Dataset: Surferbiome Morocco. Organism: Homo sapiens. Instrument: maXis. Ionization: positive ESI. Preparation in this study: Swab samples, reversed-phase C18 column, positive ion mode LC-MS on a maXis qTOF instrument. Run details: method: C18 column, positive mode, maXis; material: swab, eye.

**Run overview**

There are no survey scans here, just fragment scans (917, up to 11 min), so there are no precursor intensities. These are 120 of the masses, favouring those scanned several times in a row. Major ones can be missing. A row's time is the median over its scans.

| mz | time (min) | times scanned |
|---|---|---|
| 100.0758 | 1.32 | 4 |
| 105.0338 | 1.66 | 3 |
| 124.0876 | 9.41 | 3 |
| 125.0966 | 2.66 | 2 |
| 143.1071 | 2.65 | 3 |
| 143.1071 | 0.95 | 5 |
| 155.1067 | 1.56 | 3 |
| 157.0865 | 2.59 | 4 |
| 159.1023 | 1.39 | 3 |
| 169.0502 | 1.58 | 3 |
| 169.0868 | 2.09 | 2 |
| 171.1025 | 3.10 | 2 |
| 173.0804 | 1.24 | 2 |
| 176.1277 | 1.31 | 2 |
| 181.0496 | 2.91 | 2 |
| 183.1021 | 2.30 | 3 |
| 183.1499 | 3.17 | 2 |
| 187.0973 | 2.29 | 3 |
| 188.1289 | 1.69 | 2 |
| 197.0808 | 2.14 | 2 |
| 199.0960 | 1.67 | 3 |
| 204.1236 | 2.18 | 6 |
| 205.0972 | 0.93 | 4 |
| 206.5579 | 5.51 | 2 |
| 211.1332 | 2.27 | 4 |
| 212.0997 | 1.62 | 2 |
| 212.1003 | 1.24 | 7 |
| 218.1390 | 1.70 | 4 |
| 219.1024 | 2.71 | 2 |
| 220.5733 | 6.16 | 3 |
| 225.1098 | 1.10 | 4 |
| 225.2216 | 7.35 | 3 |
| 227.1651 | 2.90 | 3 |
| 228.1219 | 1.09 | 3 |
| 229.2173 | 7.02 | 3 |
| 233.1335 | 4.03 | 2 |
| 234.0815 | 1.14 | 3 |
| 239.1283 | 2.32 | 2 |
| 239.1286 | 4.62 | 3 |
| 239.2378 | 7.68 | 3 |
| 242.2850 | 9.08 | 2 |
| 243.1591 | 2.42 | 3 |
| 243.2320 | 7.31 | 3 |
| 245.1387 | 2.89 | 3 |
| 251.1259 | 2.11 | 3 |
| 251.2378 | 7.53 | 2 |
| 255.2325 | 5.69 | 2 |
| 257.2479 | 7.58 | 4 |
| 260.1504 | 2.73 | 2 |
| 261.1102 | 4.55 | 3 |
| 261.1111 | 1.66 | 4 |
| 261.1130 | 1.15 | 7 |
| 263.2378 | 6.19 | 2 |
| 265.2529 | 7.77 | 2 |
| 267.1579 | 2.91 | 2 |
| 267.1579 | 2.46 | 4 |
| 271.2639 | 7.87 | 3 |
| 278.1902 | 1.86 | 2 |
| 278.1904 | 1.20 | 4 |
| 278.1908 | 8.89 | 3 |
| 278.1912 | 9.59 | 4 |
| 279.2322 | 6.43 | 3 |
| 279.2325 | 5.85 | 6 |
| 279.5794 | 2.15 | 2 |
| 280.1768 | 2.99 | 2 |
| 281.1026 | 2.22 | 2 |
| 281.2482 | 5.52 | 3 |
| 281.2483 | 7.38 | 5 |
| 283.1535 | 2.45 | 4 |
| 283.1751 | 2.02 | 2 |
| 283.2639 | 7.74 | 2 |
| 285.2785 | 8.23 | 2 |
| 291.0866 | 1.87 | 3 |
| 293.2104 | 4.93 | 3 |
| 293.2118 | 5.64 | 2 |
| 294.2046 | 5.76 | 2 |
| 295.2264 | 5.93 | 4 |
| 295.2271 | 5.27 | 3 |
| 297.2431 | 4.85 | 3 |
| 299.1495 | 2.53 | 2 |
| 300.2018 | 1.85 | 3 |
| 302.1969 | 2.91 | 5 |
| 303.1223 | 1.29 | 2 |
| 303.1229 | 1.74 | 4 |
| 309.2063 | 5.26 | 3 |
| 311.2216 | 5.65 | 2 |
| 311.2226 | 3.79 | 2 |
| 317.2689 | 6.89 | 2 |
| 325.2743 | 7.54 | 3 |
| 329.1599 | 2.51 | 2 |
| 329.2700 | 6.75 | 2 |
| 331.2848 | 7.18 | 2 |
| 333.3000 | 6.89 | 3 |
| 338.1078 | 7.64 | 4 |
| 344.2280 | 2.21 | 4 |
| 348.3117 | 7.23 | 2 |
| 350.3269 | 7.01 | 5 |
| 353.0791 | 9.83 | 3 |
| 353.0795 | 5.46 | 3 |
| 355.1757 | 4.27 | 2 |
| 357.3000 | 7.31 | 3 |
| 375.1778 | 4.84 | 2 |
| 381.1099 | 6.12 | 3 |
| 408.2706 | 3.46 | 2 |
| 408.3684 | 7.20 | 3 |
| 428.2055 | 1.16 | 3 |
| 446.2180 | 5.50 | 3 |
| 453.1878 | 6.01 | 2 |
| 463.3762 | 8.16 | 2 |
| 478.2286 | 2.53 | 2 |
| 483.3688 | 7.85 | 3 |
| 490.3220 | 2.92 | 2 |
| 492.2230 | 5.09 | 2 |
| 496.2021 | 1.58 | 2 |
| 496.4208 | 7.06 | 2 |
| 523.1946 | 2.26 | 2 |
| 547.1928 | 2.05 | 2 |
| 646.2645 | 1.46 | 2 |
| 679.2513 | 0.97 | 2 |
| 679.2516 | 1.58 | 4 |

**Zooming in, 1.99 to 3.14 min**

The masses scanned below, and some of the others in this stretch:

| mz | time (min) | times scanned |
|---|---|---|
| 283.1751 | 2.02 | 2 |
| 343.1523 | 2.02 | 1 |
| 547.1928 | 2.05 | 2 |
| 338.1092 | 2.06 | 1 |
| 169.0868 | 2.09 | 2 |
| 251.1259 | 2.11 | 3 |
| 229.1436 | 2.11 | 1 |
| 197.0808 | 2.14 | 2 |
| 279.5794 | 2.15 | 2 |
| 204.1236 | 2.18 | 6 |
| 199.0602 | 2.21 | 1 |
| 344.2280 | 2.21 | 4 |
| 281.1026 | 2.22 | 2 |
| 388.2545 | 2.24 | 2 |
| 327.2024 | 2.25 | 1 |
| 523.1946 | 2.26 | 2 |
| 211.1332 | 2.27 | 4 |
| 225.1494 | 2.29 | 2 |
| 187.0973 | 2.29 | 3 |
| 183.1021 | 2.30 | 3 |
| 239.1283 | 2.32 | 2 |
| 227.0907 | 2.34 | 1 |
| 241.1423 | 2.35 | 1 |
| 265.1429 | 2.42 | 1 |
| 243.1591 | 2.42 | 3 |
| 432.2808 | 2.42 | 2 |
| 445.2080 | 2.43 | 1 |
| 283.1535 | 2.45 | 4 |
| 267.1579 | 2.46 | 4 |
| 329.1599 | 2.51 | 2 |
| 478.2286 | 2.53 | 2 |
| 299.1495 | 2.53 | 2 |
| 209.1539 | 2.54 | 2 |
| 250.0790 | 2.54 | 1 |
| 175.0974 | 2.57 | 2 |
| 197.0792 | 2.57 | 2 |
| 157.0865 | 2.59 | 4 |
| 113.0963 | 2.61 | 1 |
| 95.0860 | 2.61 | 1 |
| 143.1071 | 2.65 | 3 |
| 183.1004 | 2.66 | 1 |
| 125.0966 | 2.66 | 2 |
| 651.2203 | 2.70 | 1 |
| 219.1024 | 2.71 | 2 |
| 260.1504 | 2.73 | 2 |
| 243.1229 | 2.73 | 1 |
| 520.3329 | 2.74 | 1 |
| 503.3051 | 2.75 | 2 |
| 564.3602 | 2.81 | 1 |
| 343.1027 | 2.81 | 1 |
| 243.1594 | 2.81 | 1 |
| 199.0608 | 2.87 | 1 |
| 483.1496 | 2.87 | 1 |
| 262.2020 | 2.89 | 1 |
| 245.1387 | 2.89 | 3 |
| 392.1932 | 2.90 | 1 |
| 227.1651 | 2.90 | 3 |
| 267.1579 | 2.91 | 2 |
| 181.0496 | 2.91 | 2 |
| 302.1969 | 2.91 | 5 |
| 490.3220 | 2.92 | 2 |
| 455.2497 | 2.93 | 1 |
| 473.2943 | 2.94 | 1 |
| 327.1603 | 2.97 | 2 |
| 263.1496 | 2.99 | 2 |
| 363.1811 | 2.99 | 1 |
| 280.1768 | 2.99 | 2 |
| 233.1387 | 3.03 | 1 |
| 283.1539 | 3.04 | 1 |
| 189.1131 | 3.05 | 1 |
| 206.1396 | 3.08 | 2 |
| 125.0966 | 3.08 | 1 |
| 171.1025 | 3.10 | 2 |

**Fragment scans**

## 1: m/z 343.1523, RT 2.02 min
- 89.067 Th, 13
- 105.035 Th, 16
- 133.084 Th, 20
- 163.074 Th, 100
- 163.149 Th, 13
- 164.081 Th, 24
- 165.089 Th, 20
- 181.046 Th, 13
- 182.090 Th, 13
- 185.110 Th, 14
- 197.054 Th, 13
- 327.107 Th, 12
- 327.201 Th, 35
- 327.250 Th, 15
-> The ion is C20H23O5+. This scan alone may not settle the call. Some main peaks are unassigned, so the spectrum may be mixed.

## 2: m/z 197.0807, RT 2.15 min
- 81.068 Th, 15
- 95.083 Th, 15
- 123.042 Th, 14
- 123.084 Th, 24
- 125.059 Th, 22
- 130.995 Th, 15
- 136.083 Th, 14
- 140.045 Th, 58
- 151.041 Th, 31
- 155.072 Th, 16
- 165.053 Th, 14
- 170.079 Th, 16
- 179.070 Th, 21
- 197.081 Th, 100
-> The ion is C10H13O4+. This scan alone may not settle the call.

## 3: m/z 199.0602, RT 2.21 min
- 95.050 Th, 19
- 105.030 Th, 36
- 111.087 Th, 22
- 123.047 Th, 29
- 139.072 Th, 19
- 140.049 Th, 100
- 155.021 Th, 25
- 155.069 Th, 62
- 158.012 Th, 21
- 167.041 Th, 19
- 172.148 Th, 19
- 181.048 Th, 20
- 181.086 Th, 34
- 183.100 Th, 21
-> Mass differences fit CO2 to 155.069. No confident formula. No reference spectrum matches.

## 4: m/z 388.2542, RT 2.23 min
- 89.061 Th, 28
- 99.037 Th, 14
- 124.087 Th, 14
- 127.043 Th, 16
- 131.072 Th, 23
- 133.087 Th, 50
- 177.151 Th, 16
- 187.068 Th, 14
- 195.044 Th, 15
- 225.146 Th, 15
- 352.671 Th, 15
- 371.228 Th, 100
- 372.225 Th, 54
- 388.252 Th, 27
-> Best ion formula, uncertain: C16H38NO9+. This scan alone may not settle the call.

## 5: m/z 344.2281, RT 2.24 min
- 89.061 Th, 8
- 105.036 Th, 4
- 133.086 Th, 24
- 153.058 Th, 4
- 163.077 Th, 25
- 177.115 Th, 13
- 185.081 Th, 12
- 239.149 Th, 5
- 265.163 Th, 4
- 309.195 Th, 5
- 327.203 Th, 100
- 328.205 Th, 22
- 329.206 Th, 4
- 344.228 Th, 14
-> Likely heptaethylene glycol, OCCOCCOCCOCCOCCOCCOCCO (C14H30O8, [M+NH4]+). Estimated probability 0.89.
Peak assignments: m/z 89.061 C4H9O2+ (*CCOCCO) | m/z 133.086 C6H13O3+ (*CCOCCOCCO) | m/z 163.077 C10H11O2+ | m/z 177.115 C8H17O4+ (*CCOCCOCCOCCO) | m/z 185.081 C9H13O4+ | m/z 239.149 C10H23O6+ (*OCCOCCOCCOCCOCCO) | m/z 309.195 C14H29O7+ loss of H2O + NH3 | m/z 327.203 C14H31O8+ loss of NH3 | m/z 344.228 C14H34NO8+ precursor
Possible structures for C14H30O8 [M+NH4]+ (probability): heptaethylene glycol, OCCOCCOCCOCCOCCOCCOCCO (0.89) | something else (0.11)

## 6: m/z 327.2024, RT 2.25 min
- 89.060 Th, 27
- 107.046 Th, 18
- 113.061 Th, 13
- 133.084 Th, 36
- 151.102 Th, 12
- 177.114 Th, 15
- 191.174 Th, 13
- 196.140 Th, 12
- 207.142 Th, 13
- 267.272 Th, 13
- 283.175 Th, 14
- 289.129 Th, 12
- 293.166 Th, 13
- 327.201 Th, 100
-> Comes out with scan 5, and the two masses fit one molecule, C14H30O8, as [M+NH4]+ there and [M+H]+ here. So this ion is probably C14H31O8+.

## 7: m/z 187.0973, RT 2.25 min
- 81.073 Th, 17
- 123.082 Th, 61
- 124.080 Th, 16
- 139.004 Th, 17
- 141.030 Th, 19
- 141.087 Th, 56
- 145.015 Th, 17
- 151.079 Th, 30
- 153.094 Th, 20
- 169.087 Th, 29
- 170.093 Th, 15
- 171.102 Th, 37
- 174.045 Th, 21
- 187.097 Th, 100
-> Ion C9H15O4+, likely [M+H]+ of C9H14O4; structure open. Some main peaks are unassigned, so the spectrum may be mixed.

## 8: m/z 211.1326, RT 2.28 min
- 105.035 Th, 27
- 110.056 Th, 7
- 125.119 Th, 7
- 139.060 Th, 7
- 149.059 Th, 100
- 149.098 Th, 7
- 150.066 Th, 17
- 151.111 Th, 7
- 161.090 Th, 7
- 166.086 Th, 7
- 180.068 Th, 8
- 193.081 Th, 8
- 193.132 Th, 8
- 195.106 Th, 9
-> The ion is C12H19O3+. This scan alone may not settle the call.

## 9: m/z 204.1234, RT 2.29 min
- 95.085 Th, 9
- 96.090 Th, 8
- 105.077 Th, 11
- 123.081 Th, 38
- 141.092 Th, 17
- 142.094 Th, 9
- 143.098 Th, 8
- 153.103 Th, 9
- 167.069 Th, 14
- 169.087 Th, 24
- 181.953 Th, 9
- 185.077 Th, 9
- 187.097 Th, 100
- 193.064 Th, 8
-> The ion is C9H18NO4+. Estimated probability 0.90.
Peak assignments: m/z 95.085 C7H11+ loss of C2H7NO4 | m/z 123.081 C8H11O+ | m/z 141.092 C8H13O2+ loss of CH5NO2 | m/z 169.087 C9H13O3+ loss of H2O + NH3 | m/z 187.097 C9H15O4+ loss of NH3

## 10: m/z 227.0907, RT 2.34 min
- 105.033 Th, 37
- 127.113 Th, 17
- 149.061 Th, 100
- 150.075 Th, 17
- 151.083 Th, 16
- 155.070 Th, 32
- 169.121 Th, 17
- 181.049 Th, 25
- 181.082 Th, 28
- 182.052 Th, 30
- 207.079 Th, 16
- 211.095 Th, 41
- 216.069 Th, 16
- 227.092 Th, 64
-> Best ion formula, uncertain: C11H15O5+. This scan alone may not settle the call.

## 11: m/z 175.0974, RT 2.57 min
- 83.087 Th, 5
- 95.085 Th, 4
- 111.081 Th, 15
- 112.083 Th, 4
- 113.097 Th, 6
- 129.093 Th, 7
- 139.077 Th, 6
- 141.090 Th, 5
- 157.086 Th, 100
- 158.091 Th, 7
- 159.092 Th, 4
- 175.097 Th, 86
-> The ion is C8H15O4+. Estimated probability 0.98.
Peak assignments: m/z 83.087 C6H11+ loss of C2H4O4 | m/z 111.081 C7H11O+ loss of CH2O2 + H2O | m/z 113.097 C7H13O+ loss of CH2O3 | m/z 129.093 C7H13O2+ loss of CH2O2 | m/z 139.077 C8H11O2+ loss of 2 H2O | m/z 157.086 C8H13O3+ loss of H2O | m/z 175.097 C8H15O4+ precursor

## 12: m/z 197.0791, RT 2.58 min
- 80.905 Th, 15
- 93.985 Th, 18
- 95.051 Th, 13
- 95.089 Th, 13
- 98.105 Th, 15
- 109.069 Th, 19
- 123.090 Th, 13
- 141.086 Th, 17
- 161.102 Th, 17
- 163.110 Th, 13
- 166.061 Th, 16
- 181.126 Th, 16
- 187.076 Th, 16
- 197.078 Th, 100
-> The ion is C8H14NaO4+. Another ion of the same compound would help confirm this. Some main peaks are unassigned, so the spectrum may be mixed.

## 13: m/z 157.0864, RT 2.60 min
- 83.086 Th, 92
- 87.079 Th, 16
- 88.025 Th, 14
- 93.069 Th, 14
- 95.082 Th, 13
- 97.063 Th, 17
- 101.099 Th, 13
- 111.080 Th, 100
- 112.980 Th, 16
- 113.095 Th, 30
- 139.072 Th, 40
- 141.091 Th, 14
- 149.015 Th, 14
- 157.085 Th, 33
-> The ion is C8H13O3+.

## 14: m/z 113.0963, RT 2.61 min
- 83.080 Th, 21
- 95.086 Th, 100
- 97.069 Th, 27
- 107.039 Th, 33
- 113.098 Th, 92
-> Ion C7H13O+, likely [M+H]+ of C7H12O; structure open. Estimated probability 0.85.
Peak assignments: m/z 95.086 C7H11+ loss of H2O | m/z 113.098 C7H13O+ precursor
Possible structures for C7H12O [M+H]+ (probability): 2-methylcyclohexanone, CC1CCCCC1=O (0.16) | 5-Methyl-5-hexen-2-one, C=C(C)CCC(C)=O (0.08) | 2-methyl-6-methylideneoxane, C=C1CCCC(C)O1 (0.05) | something else (0.71)

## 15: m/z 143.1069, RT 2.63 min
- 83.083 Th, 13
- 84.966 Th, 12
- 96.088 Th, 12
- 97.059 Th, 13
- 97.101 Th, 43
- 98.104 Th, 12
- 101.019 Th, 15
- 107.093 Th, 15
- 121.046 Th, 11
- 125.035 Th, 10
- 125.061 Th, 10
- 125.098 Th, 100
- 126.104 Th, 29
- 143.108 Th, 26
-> Ion C8H15O2+, likely [M+H]+ of C8H14O2; structure open. This scan alone may not settle the call. Estimated probability 0.92.
Peak assignments: m/z 97.101 C7H13+ loss of CH2O2 | m/z 125.098 C8H13O+ loss of H2O | m/z 143.108 C8H15O2+ precursor
Possible structures for C8H14O2 [M+H]+ (probability): CCCC1CCCC(=O)O1 (0.34) | gamma-Octanolactone, CCCCC1CCC(=O)O1 (0.11) | something else (0.55)

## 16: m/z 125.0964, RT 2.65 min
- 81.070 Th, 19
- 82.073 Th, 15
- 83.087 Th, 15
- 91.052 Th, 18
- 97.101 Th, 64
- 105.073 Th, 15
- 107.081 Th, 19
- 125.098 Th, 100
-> Appears at about the same time as scan 15, and together they fit one molecule, C8H14O2, as [M+H]+ there and [M+H-H2O]+ here. So this ion is probably C8H13O+.
Peak assignments: m/z 81.070 C6H9+ loss of C2H4O | m/z 83.087 C6H11+ loss of C2H2O | m/z 97.101 C7H13+ loss of CO | m/z 125.098 C8H13O+ precursor

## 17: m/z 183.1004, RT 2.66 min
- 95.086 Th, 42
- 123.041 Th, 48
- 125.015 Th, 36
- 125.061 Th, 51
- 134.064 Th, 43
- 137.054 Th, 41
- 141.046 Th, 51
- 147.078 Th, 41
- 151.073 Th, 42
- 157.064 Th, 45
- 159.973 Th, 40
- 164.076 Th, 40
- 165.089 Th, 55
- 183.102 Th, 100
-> The ion is C8H16NaO3+. Another ion of the same compound would help confirm this. Some main peaks are unassigned, so the spectrum may be mixed.

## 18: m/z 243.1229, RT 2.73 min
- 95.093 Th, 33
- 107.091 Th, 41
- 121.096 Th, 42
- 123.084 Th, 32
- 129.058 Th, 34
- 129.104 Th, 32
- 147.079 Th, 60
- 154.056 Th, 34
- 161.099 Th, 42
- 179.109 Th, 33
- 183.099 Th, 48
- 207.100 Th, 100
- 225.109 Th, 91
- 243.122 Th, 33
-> Mass differences fit CH2O2 + H2O to 179.109. No confident formula. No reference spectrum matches.

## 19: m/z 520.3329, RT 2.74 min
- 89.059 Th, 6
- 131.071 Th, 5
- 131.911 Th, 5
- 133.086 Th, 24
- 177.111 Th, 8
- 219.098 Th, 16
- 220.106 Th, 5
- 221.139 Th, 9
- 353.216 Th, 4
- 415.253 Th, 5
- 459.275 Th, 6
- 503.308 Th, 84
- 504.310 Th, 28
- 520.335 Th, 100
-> Likely undecaethylene glycol, OCCOCCOCCOCCOCCOCCOCCOCCOCCOCCOCCO (C22H46O12, [M+NH4]+). This scan alone may not settle the call. Estimated probability 0.78.
Peak assignments: m/z 89.059 C4H9O2+ (*CCOCCO) | m/z 131.071 C6H11O3+ | m/z 133.086 C6H13O3+ (*CCOCCOCCO) | m/z 221.139 C10H21O5+ (*CCOCCOCCOCCOCCO) | m/z 415.253 C18H39O10+ (*OCCOCCOCCOCCOCCOCCOCCOCCOCCO) | m/z 503.308 C22H47O12+ loss of NH3 | m/z 520.335 C22H50NO12+ precursor
Possible structures for C22H46O12 [M+NH4]+ (probability): undecaethylene glycol, OCCOCCOCCOCCOCCOCCOCCOCCOCCOCCOCCO (0.78) | something else (0.22)

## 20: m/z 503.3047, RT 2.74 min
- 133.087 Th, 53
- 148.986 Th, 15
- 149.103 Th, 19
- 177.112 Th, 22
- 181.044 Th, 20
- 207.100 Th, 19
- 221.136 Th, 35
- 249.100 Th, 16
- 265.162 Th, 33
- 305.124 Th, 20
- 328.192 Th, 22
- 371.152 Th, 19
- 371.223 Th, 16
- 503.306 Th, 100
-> Appears at about the same time as scan 19, and together they fit one molecule, C22H46O12, as [M+NH4]+ there and [M+H]+ here. So this ion is probably C22H47O12+.

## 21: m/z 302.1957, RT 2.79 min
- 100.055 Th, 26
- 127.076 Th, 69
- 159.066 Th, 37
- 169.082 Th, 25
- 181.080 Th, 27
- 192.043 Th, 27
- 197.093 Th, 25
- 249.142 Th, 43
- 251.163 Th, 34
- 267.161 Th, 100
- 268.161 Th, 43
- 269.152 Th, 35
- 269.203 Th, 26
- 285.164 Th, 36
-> Best ion formula, uncertain: C15H28NO5+. This scan alone may not settle the call. Some main peaks are unassigned, so the spectrum may be mixed.

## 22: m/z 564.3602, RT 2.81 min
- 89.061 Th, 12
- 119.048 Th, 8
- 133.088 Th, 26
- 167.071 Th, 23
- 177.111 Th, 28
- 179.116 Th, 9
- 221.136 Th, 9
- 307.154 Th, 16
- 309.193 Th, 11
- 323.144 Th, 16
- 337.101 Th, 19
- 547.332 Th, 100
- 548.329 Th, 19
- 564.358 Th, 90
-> Likely dodecaethylene glycol, OCCOCCOCCOCCOCCOCCOCCOCCOCCOCCOCCOCCO (C24H50O13, [M+NH4]+). This scan alone may not settle the call. Estimated probability 0.80.
Peak assignments: m/z 89.061 C4H9O2+ (*CCOCCO) | m/z 133.088 C6H13O3+ (*CCOCCOCCO) | m/z 167.071 C9H11O3+ | m/z 221.136 C17H17+ | m/z 309.193 C14H29O7+ (*CCOCCOCCOCCOCCOCCOCCO) | m/z 337.101 C9H21O13+ | m/z 547.332 C24H51O13+ loss of NH3 | m/z 548.329 C23H50NO13+ loss of CH4 | m/z 564.358 C24H54NO13+ precursor
Possible structures for C24H50O13 [M+NH4]+ (probability): dodecaethylene glycol, OCCOCCOCCOCCOCCOCCOCCOCCOCCOCCOCCOCCO (0.80) | something else (0.20)

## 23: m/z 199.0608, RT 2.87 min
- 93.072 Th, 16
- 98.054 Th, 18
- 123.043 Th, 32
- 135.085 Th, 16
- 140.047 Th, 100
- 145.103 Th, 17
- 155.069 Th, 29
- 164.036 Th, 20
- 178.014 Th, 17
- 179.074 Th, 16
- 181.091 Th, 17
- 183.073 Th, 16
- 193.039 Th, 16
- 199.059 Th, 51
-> Fragments with one fitting formula: 93.072 C7H9+. No confident formula. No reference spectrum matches.

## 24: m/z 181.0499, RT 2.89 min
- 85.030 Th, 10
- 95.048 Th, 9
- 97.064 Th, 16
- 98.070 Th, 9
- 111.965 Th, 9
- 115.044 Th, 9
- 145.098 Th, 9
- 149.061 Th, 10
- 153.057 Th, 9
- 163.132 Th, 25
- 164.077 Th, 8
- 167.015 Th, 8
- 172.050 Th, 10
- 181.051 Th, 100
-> Best ion formula, uncertain: C9H9O4+. This scan alone may not settle the call.

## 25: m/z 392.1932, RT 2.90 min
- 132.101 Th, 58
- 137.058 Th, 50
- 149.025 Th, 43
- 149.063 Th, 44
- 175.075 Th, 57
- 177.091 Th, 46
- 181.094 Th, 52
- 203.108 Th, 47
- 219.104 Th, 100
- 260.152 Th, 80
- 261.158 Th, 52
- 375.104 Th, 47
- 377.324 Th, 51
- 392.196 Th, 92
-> Ion C18H26N5O5+, likely [M+H]+ of C18H25N5O5; structure open. This scan alone may not settle the call. Estimated probability 0.81.
Peak assignments: m/z 137.058 C3H9N2O4+ | m/z 149.025 C8H5O3+ | m/z 175.075 C6H11N2O4+ | m/z 181.094 C4H13N4O4+ | m/z 203.108 C13H15O2+ loss of C5H11N5O3 | m/z 219.104 C13H15O3+ loss of C5H11N5O2 | m/z 261.158 C10H21N4O4+ loss of C8H5NO | m/z 392.196 C18H26N5O5+ precursor
Possible structures for C18H25N5O5 [M+H]+ (probability): CCCCCC(O)c1cnc2c3ncn(C4OC(CO)C(O)C4O)c3ncn12 (in silico) (0.16) | CCCCCC(O)C#Cc1nc(N)c2ncn(C3OC(CO)C(O)C3O)c2n1 (0.09) | something else (0.75)

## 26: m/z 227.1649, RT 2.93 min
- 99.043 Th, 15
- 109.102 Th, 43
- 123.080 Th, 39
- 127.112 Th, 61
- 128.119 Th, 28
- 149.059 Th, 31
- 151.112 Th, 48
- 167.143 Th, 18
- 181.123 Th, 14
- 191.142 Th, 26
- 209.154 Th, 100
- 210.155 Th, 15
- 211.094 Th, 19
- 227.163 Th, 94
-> Mass differences fit H2O to 209.154, C2H6O to 181.123, C2H4O2 to 167.143. Ranked ion formulas (unconfirmed): C13H23O3+, score 0.92. Assuming C13H23O3+: assigned product ions: 209.154 C13H21O2+, 181.123 C11H17O2+, 167.143 C11H19O+, 151.112 C10H15O+, 127.112 C8H15O+, 123.080 C8H11O+, 109.102 C8H13+. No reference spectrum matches.

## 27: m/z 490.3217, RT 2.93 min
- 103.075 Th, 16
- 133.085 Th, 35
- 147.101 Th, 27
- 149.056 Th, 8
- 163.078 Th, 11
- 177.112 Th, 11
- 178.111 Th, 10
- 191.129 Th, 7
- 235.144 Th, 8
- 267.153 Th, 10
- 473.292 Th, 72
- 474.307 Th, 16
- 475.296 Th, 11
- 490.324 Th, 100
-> Best ion formula, uncertain: C21H48NO11+. Another ion of the same compound would help confirm this.

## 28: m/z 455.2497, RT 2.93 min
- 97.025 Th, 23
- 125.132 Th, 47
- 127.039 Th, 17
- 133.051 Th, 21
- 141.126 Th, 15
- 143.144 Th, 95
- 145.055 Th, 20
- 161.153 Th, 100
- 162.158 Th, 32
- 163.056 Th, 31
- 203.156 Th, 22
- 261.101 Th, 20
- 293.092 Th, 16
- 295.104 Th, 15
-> Fragments with one fitting formula: 161.153 C9H21O2+, 125.132 C9H17+. No confident formula. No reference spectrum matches.

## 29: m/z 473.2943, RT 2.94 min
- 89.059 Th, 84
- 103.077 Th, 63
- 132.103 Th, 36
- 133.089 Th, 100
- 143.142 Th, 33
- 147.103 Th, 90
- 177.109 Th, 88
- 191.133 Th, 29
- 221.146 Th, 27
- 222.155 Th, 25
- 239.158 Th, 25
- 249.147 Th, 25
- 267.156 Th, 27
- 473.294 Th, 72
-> Fragments with one fitting formula: 89.059 C4H9O2+. Possible markers: 89.059 (polyethylene glycol unit). No confident formula. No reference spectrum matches.

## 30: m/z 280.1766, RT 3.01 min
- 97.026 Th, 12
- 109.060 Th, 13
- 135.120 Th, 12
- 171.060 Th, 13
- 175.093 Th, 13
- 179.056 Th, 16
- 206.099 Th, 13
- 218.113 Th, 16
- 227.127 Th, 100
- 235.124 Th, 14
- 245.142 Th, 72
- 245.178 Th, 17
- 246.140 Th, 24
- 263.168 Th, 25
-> Likely the lipid MG 9:1;O2 (C12H22O6, [M+NH4]+). Some main peaks are unassigned, so the spectrum may be mixed.

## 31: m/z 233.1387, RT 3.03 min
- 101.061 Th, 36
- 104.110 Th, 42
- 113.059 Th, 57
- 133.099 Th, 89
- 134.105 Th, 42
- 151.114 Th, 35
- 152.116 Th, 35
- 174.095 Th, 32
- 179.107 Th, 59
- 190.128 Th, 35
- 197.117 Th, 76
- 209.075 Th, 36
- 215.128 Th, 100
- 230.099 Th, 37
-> The ion is C11H21O5+. This scan alone may not settle the call. Some main peaks are unassigned, so the spectrum may be mixed.

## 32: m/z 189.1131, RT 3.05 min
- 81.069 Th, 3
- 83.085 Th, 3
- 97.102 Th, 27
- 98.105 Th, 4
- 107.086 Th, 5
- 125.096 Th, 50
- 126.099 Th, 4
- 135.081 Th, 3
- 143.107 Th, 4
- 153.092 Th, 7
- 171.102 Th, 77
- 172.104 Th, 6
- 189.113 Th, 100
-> Level 2: Azelaic acid | C9H16O4 | [M+H]+ | O=C(O)CCCCCCCC(=O)O.
Peak assignments: m/z 83.085 C6H11+ loss of C3H6O4 | m/z 97.102 C7H13+ loss of C2H4O4 | m/z 107.086 C8H11+ | m/z 125.096 C8H13O+ loss of CH2O2 + H2O | m/z 135.081 C9H11O+ loss of 3 H2O | m/z 143.107 C8H15O2+ loss of CH2O2 | m/z 153.092 C9H13O2+ loss of 2 H2O | m/z 171.102 C9H15O3+ loss of H2O | m/z 189.113 C9H17O4+ precursor

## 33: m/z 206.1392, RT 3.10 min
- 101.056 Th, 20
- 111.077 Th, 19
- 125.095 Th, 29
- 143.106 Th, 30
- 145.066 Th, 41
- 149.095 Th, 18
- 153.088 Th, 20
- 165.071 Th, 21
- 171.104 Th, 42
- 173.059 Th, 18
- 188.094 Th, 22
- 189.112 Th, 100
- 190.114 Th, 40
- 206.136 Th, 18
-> Elutes with scan 32, and the two masses fit one molecule, C9H16O4, as [M+H]+ there and [M+NH4]+ here. So this ion is probably C9H20NO4+.

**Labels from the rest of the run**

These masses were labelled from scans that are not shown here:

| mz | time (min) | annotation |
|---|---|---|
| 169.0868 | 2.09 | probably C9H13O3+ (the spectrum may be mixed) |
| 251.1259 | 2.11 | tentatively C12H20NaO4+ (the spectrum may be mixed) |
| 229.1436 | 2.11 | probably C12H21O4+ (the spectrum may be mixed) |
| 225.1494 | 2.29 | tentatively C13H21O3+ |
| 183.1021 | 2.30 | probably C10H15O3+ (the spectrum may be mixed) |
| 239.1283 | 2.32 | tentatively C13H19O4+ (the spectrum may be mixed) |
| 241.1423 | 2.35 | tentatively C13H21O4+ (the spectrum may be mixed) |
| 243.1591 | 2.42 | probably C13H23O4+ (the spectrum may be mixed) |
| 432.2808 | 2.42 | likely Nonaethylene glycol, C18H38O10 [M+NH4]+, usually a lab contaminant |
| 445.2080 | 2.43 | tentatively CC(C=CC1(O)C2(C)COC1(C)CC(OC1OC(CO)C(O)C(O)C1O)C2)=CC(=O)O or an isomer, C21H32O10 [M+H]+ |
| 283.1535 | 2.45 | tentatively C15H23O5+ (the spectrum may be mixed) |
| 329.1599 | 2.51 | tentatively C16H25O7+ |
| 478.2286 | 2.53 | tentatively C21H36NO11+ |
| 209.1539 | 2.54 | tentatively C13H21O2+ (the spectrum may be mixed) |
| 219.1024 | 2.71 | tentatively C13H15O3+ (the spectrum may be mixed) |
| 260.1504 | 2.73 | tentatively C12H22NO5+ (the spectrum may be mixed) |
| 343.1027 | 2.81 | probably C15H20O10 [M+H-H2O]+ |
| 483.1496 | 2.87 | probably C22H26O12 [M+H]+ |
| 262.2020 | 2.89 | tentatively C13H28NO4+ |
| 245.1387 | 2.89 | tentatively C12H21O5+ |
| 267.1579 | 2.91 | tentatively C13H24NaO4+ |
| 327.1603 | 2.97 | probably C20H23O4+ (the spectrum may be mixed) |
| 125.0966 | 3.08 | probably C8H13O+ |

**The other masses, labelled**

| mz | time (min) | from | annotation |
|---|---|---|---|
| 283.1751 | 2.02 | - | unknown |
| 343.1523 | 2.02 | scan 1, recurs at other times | probably C20H23O5+ (the spectrum may be mixed) (perhaps background, or a peak's tail) |
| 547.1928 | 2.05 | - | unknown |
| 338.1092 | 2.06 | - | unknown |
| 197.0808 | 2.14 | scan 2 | probably C10H13O4+ |
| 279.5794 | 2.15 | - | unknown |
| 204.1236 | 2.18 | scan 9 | C9H18NO4+ |
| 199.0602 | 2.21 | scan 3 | unknown |
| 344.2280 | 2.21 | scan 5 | likely heptaethylene glycol, C14H30O8 [M+NH4]+, usually a lab contaminant |
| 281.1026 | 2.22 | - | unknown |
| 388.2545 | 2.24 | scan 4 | tentatively C16H38NO9+ |
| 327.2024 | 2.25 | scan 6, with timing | probably [M+H]+ of the molecule that gives 344.2280 (likely heptaethylene glycol), usually a lab contaminant |
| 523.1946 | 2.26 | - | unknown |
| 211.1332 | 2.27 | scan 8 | probably C12H19O3+ |
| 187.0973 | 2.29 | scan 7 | probably C9H14O4 [M+H]+ (the spectrum may be mixed) |
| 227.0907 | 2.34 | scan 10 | tentatively C11H15O5+ |
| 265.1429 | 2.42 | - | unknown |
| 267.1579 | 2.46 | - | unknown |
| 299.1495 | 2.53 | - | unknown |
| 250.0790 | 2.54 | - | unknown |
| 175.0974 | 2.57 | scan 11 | C8H15O4+ |
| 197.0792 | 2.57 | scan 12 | probably C8H14NaO4+ (the spectrum may be mixed) |
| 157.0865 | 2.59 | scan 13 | probably C8H13O3+ |
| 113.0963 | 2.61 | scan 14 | probably C7H12O [M+H]+ |
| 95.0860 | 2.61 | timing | probably [M+H-H2O]+ of the molecule that gives 113.0963 (C7H12O) |
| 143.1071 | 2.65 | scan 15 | probably C8H14O2 [M+H]+ |
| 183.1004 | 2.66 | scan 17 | probably C8H16NaO3+ (the spectrum may be mixed) |
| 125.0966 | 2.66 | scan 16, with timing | probably [M+H-H2O]+ of the molecule that gives 143.1071 (C8H14O2) |
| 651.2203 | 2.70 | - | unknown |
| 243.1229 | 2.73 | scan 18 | unknown |
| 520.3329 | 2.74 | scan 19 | likely undecaethylene glycol, C22H46O12 [M+NH4]+, usually a lab contaminant |
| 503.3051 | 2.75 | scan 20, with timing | probably [M+H]+ of the molecule that gives 520.3329 (likely undecaethylene glycol), usually a lab contaminant |
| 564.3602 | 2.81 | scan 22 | likely dodecaethylene glycol, C24H50O13 [M+NH4]+, usually a lab contaminant |
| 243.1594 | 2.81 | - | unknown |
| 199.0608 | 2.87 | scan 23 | unknown |
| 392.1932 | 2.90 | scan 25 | probably C18H25N5O5 [M+H]+ |
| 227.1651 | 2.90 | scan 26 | unknown |
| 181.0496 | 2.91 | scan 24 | tentatively C9H9O4+ |
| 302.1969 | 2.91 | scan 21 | tentatively C15H28NO5+ (the spectrum may be mixed) |
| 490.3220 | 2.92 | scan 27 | tentatively C21H48NO11+ |
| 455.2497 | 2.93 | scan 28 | unknown |
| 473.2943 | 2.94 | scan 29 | unknown |
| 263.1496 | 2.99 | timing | probably [M+H]+ of the molecule that gives 280.1768 (likely MG 9:1;O2) |
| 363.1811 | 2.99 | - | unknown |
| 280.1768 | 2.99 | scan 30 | likely MG 9:1;O2, C12H22O6 [M+NH4]+ (the spectrum may be mixed) |
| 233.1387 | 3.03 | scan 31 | probably C11H21O5+ (the spectrum may be mixed) |
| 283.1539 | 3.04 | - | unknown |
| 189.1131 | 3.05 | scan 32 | putatively Azelaic acid, C9H16O4 [M+H]+ |
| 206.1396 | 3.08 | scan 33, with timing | probably [M+NH4]+ of the molecule that gives 189.1131 (putatively Azelaic acid) |
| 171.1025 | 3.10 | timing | probably [M+H-H2O]+ of the molecule that gives 189.1131 (putatively Azelaic acid) |

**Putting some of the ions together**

- At 2.21 min, 2 masses probably come from one molecule, likely heptaethylene glycol (C14H30O8), usually a lab contaminant: 344.2280 [M+NH4]+ and 327.2024 [M+H]+.
- At 2.61 min, 2 masses probably come from one molecule, C7H12O: 113.0963 [M+H]+ and 95.0860 [M+H-H2O]+.
- At 2.65 min, 2 masses probably come from one molecule, C8H14O2: 143.1071 [M+H]+ and 125.0966 [M+H-H2O]+.
- At 2.74 min, 2 masses probably come from one molecule, likely undecaethylene glycol (C22H46O12), usually a lab contaminant: 520.3329 [M+NH4]+ and 503.3051 [M+H]+.
- At 2.99 min, 2 masses probably come from one molecule, likely MG 9:1;O2 (C12H22O6): 280.1768 [M+NH4]+ and 263.1496 [M+H]+.
- At 3.05 min, 3 masses probably come from one molecule, putatively Azelaic acid (C9H16O4): 189.1131 [M+H]+, 206.1396 [M+NH4]+ and 171.1025 [M+H-H2O]+.